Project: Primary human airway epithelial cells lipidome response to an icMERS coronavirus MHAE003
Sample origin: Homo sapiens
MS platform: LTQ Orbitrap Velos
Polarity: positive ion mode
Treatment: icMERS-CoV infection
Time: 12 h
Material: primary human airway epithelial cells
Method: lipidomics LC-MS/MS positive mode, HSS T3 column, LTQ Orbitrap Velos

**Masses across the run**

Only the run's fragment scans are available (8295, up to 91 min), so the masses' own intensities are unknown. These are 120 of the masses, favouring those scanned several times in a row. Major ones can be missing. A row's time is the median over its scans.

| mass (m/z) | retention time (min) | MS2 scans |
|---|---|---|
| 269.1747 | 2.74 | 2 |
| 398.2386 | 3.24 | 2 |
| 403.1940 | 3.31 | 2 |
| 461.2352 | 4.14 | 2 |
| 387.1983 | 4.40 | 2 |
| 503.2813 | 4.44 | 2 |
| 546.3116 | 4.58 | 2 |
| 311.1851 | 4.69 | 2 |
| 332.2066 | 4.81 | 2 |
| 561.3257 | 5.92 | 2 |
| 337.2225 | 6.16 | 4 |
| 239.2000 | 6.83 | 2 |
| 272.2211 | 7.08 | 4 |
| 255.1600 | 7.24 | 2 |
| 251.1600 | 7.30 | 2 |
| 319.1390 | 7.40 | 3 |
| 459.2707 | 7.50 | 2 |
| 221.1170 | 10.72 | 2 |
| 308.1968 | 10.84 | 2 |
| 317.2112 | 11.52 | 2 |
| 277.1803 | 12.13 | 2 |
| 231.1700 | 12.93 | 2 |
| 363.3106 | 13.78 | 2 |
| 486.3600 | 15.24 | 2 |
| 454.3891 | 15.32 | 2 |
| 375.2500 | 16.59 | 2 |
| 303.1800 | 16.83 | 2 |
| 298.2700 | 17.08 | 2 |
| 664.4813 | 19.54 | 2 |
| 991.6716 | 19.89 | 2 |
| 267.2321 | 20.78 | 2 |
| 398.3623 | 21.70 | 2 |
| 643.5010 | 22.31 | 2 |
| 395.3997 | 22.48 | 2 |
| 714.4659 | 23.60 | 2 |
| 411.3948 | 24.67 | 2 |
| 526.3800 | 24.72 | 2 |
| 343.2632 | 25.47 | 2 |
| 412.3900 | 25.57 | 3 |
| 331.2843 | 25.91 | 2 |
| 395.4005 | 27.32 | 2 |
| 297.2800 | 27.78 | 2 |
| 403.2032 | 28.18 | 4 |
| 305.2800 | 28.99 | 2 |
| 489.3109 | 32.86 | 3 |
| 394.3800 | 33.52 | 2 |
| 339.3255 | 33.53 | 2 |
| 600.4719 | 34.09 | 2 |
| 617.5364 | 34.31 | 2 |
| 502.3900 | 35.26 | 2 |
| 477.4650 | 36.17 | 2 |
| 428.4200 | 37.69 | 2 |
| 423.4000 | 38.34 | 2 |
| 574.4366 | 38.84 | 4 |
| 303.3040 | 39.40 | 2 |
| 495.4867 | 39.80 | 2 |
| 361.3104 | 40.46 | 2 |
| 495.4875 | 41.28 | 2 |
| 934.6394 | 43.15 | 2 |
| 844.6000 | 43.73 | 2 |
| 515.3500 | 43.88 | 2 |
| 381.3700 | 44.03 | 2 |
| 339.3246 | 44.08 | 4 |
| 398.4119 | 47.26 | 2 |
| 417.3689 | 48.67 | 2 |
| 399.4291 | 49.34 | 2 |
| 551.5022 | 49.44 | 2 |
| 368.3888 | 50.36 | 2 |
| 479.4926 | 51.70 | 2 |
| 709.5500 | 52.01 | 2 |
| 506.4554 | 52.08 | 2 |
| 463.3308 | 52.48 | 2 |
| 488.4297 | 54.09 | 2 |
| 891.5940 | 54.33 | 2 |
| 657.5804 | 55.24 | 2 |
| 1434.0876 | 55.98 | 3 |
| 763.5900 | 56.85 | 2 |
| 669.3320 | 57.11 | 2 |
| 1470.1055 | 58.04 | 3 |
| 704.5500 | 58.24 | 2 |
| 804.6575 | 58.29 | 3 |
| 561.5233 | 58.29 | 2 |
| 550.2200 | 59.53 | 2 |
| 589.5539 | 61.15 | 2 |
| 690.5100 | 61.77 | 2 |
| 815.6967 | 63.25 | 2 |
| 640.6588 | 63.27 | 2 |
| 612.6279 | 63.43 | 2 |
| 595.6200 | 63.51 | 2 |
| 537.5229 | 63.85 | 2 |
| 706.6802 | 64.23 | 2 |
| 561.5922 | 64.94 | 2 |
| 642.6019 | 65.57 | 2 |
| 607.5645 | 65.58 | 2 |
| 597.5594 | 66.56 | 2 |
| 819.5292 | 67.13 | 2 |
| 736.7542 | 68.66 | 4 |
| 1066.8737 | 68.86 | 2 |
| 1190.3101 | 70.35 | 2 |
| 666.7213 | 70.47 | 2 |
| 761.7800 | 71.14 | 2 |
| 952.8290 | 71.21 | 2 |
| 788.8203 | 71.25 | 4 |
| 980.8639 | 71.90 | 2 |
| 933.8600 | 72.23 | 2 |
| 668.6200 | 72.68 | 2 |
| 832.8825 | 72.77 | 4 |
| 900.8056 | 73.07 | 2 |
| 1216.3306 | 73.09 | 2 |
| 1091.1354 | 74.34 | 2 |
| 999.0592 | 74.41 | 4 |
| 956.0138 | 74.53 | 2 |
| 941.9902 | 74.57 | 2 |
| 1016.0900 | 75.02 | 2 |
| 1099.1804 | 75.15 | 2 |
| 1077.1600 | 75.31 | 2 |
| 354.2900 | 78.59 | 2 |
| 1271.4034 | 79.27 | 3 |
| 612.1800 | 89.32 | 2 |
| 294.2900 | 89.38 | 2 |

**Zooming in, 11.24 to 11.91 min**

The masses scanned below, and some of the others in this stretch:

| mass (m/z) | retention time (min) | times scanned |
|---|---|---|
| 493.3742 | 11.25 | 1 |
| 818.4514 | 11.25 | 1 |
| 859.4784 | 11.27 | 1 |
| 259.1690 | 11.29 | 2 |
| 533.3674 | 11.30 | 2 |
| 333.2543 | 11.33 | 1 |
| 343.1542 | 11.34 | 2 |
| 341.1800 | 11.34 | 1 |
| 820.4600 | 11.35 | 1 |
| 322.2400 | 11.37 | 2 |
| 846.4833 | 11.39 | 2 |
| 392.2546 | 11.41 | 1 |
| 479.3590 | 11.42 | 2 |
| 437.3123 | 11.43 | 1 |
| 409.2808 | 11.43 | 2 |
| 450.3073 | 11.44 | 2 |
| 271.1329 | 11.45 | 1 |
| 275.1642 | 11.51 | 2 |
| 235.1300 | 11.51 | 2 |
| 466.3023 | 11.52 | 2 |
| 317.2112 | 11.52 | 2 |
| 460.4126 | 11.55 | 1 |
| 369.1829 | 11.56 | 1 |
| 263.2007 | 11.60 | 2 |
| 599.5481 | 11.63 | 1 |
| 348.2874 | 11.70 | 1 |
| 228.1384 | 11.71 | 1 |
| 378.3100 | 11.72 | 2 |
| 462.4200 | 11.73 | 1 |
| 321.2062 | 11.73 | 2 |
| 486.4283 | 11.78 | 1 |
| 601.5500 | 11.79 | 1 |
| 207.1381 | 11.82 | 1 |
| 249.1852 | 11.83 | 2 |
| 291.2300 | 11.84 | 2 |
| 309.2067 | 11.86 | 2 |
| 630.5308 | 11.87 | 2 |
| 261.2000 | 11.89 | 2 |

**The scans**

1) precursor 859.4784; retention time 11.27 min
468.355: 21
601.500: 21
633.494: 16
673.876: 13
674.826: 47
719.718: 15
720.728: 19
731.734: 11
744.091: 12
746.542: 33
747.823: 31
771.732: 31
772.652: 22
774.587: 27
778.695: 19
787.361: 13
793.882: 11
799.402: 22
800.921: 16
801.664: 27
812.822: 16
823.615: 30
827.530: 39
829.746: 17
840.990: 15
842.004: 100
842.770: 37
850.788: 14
Tentative composition C42H71N2O16+. Another ion of the same compound would help confirm this. Some main peaks are unassigned, so the spectrum may be mixed.

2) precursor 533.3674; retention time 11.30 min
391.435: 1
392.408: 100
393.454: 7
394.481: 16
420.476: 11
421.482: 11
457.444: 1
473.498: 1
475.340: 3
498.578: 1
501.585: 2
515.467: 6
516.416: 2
Tentative composition C29H49N4O5+. A better scan would help confirm this. Some main peaks are unassigned, so the spectrum may be mixed.

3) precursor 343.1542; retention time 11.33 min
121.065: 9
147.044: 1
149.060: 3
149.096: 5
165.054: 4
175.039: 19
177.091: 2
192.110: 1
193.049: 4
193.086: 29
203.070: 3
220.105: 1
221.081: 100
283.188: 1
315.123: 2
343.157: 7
Ion C20H23O5+, likely [M+H]+ of C20H22O5; structure open.
Annotated peaks:
- 121.065 C8H9O+
- 149.096 C10H13O+ loss of C10H10O4
- 175.039 C10H7O3+ loss of C10H16O2
- 193.049 C10H9O4+ loss of C10H14O
- 193.086 C11H13O3+ loss of C9H10O2
- 221.081 C12H13O4+ loss of C8H10O
- 343.157 C20H23O5+ precursor

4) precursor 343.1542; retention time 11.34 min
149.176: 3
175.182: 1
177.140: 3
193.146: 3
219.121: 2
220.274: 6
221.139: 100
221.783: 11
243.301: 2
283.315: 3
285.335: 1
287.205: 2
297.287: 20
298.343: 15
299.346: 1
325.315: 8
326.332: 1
Tentative composition C20H23O5+.

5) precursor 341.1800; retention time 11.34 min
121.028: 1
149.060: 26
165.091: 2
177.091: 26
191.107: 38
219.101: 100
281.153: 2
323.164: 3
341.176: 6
Formula candidates: C15H25N4O5+ 0.08. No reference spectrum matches.

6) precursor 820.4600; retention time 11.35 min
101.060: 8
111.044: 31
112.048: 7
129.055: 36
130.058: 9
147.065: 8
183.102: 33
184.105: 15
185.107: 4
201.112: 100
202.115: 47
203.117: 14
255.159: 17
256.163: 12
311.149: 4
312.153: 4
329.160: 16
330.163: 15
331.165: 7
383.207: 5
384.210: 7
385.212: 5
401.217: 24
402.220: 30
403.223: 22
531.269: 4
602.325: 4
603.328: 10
Tentative composition C40H68NO16+. What was isolated is the M+2 isotope of that ion.

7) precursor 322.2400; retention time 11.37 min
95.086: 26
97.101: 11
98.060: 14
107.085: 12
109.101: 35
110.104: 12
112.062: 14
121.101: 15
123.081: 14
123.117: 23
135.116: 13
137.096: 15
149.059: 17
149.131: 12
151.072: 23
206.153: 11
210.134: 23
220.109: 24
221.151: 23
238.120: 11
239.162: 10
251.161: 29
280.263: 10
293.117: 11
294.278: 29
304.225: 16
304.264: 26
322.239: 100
By mass alone: 123.081 C8H11O+, 121.101 C9H13+, 109.101 C8H13+, 107.085 C8H11+, 97.101 C7H13+, 95.086 C7H11+. No confident formula. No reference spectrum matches.

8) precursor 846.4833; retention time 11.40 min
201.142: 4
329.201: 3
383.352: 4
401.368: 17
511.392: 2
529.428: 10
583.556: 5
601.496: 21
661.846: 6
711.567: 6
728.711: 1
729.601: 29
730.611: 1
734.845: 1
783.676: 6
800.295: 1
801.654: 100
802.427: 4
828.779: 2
Tentative composition C42H72NO16+. A better scan would help confirm this. Some main peaks are unassigned, so the spectrum may be mixed.

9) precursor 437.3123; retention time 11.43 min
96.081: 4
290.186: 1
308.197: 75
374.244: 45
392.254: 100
Tentative composition C23H41N4O4+.
Annotated peaks:
- 308.197 C16H26N3O3+ loss of C7H15NO
- 374.244 C21H32N3O3+
- 392.254 C21H34N3O4+ loss of C2H7N

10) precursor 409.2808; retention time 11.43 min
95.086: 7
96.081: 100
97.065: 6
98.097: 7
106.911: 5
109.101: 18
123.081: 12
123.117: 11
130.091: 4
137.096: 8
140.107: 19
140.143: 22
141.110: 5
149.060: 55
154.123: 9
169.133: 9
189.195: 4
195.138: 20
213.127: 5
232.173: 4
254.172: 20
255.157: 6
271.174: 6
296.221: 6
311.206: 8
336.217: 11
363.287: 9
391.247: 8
Ion formula C21H37N4O4+; adduct and structure open. Another ion of the same compound would help confirm this.
Annotated peaks:
- 95.086 C7H11+
- 96.081 C6H10N+
- 97.065 C6H9O+
- 98.097 C6H12N+
- 109.101 C8H13+
- 123.081 C8H11O+
- 123.117 C9H15+
- 137.096 C9H13O+
- 140.107 C8H14NO+
- 140.143 C9H18N+
- 149.060 C9H9O2+
- 154.123 C9H16NO+
- 169.133 C9H17N2O+
- 195.138 C12H19O2+
- 213.127 C15H17O+
- 311.206 C15H27N4O3+ loss of C6H10O
- 336.217 C19H30NO4+ loss of C2H7N3

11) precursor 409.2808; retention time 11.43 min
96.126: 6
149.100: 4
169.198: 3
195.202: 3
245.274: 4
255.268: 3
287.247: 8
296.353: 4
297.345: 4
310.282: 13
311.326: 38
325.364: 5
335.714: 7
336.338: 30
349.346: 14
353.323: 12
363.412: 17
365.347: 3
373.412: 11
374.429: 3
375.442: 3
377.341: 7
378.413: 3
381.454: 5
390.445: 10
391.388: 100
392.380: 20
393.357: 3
Tentative composition C21H37N4O4+. Another ion of the same compound would help confirm this. Some main peaks are unassigned, so the spectrum may be mixed.

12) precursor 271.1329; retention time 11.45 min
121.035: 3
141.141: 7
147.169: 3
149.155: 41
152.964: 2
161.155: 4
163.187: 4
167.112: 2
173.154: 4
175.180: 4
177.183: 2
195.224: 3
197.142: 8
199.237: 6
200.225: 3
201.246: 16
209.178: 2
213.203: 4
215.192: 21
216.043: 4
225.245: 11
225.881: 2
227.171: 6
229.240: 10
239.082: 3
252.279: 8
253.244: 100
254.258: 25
Ion formula C17H19O3+; adduct and structure open. A better scan would help confirm this. Some main peaks are unassigned, so the spectrum may be mixed.

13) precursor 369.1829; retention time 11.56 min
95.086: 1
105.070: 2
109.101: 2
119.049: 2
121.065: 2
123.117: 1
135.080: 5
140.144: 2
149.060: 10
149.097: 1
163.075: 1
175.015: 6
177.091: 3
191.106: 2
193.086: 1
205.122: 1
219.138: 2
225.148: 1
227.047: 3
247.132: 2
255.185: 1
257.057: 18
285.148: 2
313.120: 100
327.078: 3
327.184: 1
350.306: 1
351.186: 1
Tentative composition C21H25N2O4+.
Annotated peaks:
- 135.080 C9H11O+
- 149.060 C9H9O2+
- 257.057 C13H9N2O4+ loss of C8H16
- 313.120 C17H17N2O4+ loss of C4H8

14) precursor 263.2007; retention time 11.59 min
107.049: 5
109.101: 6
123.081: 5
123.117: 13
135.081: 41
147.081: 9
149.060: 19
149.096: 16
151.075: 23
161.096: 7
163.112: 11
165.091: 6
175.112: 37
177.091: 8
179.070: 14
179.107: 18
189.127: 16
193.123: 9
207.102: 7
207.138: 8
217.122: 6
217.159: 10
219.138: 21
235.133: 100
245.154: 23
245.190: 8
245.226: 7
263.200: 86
Tentative composition C17H27O2+.
Annotated peaks:
- 107.049 C7H7O+ loss of C10H20O
- 109.101 C8H13+ loss of C9H14O2
- 123.081 C8H11O+ loss of C9H16O
- 123.117 C9H15+ loss of C8H12O2
- 135.081 C9H11O+ loss of C8H16O
- 147.081 C10H11O+ loss of C7H16O
- 149.060 C9H9O2+ loss of C8H18
- 149.096 C10H13O+ loss of C7H14O
- 151.075 C9H11O2+ loss of C8H16
- 161.096 C11H13O+ loss of C6H14O
- 163.112 C11H15O+ loss of C6H12O
- 165.091 C10H13O2+ loss of C7H14
- 175.112 C12H15O+ loss of C5H12O
- 177.091 C11H13O2+ loss of C6H14
- 179.107 C11H15O2+ loss of C6H12
- 189.127 C13H17O+ loss of C4H10O
- 193.123 C12H17O2+ loss of C5H10
- 207.138 C13H19O2+ loss of C4H8
- 217.159 C15H21O+ loss of C2H6O
- 219.138 C14H19O2+ loss of C3H8
- 245.190 C17H25O+ loss of H2O
- 263.200 C17H27O2+ precursor

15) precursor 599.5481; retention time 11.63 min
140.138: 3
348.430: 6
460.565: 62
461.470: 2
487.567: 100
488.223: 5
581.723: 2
Likely inorganic or metal-containing ion.

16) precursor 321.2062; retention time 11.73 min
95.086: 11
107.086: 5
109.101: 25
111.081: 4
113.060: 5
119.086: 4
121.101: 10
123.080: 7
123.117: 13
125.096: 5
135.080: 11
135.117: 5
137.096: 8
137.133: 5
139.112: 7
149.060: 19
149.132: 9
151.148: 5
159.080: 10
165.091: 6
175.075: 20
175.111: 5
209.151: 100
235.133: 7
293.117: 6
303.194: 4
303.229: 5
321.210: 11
Tentative composition C19H29O4+.
Annotated peaks:
- 95.086 C7H11+
- 107.086 C8H11+
- 109.101 C8H13+
- 111.081 C7H11O+
- 113.060 C6H9O2+
- 119.086 C9H11+
- 121.101 C9H13+
- 123.080 C8H11O+ loss of C11H18O3
- 123.117 C9H15+ loss of C10H14O4
- 125.096 C8H13O+ loss of C11H16O3
- 135.080 C9H11O+ loss of C10H18O3
- 135.117 C10H15+ loss of C9H14O4
- 137.096 C9H13O+ loss of C10H16O3
- 137.133 C10H17+ loss of C9H12O4
- 139.112 C9H15O+ loss of C10H14O3
- 149.060 C9H9O2+ loss of C10H20O2
- 149.132 C11H17+ loss of C8H12O4
- 151.148 C11H19+ loss of C8H10O4
- 159.080 C11H11O+ loss of C8H18O3
- 165.091 C10H13O2+ loss of C9H16O2
- 175.075 C11H11O2+ loss of C8H18O2
- 175.111 C12H15O+ loss of C7H14O3
- 235.133 C14H19O3+ loss of C5H10O

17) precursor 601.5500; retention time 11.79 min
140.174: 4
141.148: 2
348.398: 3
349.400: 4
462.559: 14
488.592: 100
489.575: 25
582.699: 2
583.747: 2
Likely inorganic or metal-containing ion.

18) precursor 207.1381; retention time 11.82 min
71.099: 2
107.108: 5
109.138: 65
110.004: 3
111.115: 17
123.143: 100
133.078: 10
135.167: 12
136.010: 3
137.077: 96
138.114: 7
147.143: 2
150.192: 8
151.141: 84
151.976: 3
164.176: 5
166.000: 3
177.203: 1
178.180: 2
Tentative composition C13H19O2+. A better scan would help confirm this. Some main peaks are unassigned, so the spectrum may be mixed.

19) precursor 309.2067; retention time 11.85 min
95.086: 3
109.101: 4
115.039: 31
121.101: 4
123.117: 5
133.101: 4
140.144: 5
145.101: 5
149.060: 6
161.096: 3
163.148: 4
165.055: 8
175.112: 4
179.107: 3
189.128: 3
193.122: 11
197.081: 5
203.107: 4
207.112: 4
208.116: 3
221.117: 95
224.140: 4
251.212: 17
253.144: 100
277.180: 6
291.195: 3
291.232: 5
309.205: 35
Ion C18H29O4+, likely [M+H]+ of C18H28O4; structure open.
Annotated peaks:
- 109.101 C8H13+
- 115.039 C5H7O3+ loss of C13H22O
- 121.101 C9H13+ loss of C9H16O4
- 123.117 C9H15+ loss of C9H14O4
- 133.101 C10H13+ loss of C8H16O4
- 145.101 C11H13+ loss of C7H16O4
- 149.060 C9H9O2+ loss of C9H20O2
- 163.148 C12H19+ loss of C6H10O4
- 165.055 C9H9O3+ loss of C9H20O
- 193.122 C12H17O2+ loss of C6H12O2
- 197.081 C10H13O4+ loss of C8H16
- 221.117 C13H17O3+ loss of C5H12O
- 253.144 C14H21O4+ loss of C4H8
- 277.180 C17H25O3+ loss of CH4O
- 309.205 C18H29O4+ precursor

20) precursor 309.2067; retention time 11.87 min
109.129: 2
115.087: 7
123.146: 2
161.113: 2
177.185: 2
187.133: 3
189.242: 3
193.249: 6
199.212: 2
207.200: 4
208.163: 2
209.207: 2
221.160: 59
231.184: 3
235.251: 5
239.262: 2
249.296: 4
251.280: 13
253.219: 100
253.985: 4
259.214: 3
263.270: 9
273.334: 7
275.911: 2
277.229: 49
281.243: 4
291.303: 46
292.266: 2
Ion formula C18H29O4+; adduct and structure open. A better scan would help confirm this. Some main peaks are unassigned, so the spectrum may be mixed.

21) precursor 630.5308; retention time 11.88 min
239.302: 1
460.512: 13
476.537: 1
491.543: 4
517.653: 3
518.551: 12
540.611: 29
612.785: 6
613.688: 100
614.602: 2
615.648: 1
Likely inorganic or metal-containing ion.

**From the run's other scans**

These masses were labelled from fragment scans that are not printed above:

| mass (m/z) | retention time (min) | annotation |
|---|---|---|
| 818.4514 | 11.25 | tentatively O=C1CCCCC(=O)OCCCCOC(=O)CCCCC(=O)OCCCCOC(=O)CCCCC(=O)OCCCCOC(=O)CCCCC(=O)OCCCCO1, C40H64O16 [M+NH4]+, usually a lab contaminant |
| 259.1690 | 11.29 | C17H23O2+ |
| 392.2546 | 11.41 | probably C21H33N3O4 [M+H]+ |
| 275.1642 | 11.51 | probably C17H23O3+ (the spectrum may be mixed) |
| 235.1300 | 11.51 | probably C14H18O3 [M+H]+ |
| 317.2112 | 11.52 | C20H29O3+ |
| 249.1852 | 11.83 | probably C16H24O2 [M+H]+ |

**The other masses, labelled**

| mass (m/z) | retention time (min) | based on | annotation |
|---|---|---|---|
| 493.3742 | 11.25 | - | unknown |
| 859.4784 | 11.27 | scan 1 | tentatively C42H71N2O16+ (the spectrum may be mixed) |
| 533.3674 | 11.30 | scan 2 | tentatively C29H49N4O5+ (the spectrum may be mixed) |
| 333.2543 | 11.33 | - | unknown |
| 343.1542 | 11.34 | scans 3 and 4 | probably C20H22O5 [M+H]+ |
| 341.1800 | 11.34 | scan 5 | unknown |
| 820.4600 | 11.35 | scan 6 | perhaps an isotope peak of C40H68NO16+ |
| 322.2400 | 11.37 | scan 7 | unknown |
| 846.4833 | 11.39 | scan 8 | tentatively C42H72NO16+ (the spectrum may be mixed) |
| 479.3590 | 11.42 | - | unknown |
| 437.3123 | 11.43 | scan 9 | tentatively C23H41N4O4+ |
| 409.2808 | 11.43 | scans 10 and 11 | probably C21H37N4O4+ |
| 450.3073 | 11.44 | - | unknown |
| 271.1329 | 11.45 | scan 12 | probably C17H19O3+ (the spectrum may be mixed) |
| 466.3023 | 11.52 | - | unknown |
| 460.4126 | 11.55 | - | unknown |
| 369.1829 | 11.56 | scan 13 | tentatively C21H25N2O4+ |
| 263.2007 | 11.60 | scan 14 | tentatively C17H27O2+ |
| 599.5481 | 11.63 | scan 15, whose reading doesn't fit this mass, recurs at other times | unknown (perhaps background, or a peak's tail) |
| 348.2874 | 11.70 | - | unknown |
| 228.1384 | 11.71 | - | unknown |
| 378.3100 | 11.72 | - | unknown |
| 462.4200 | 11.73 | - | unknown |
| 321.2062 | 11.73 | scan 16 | tentatively C19H29O4+ |
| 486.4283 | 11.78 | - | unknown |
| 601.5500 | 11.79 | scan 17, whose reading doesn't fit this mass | unknown |
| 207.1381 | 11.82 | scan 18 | tentatively C13H19O2+ (the spectrum may be mixed) |
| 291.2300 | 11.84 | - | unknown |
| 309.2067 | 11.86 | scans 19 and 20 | probably C18H28O4 [M+H]+ |
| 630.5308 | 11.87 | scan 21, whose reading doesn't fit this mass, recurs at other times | unknown (perhaps background, or a peak's tail) |
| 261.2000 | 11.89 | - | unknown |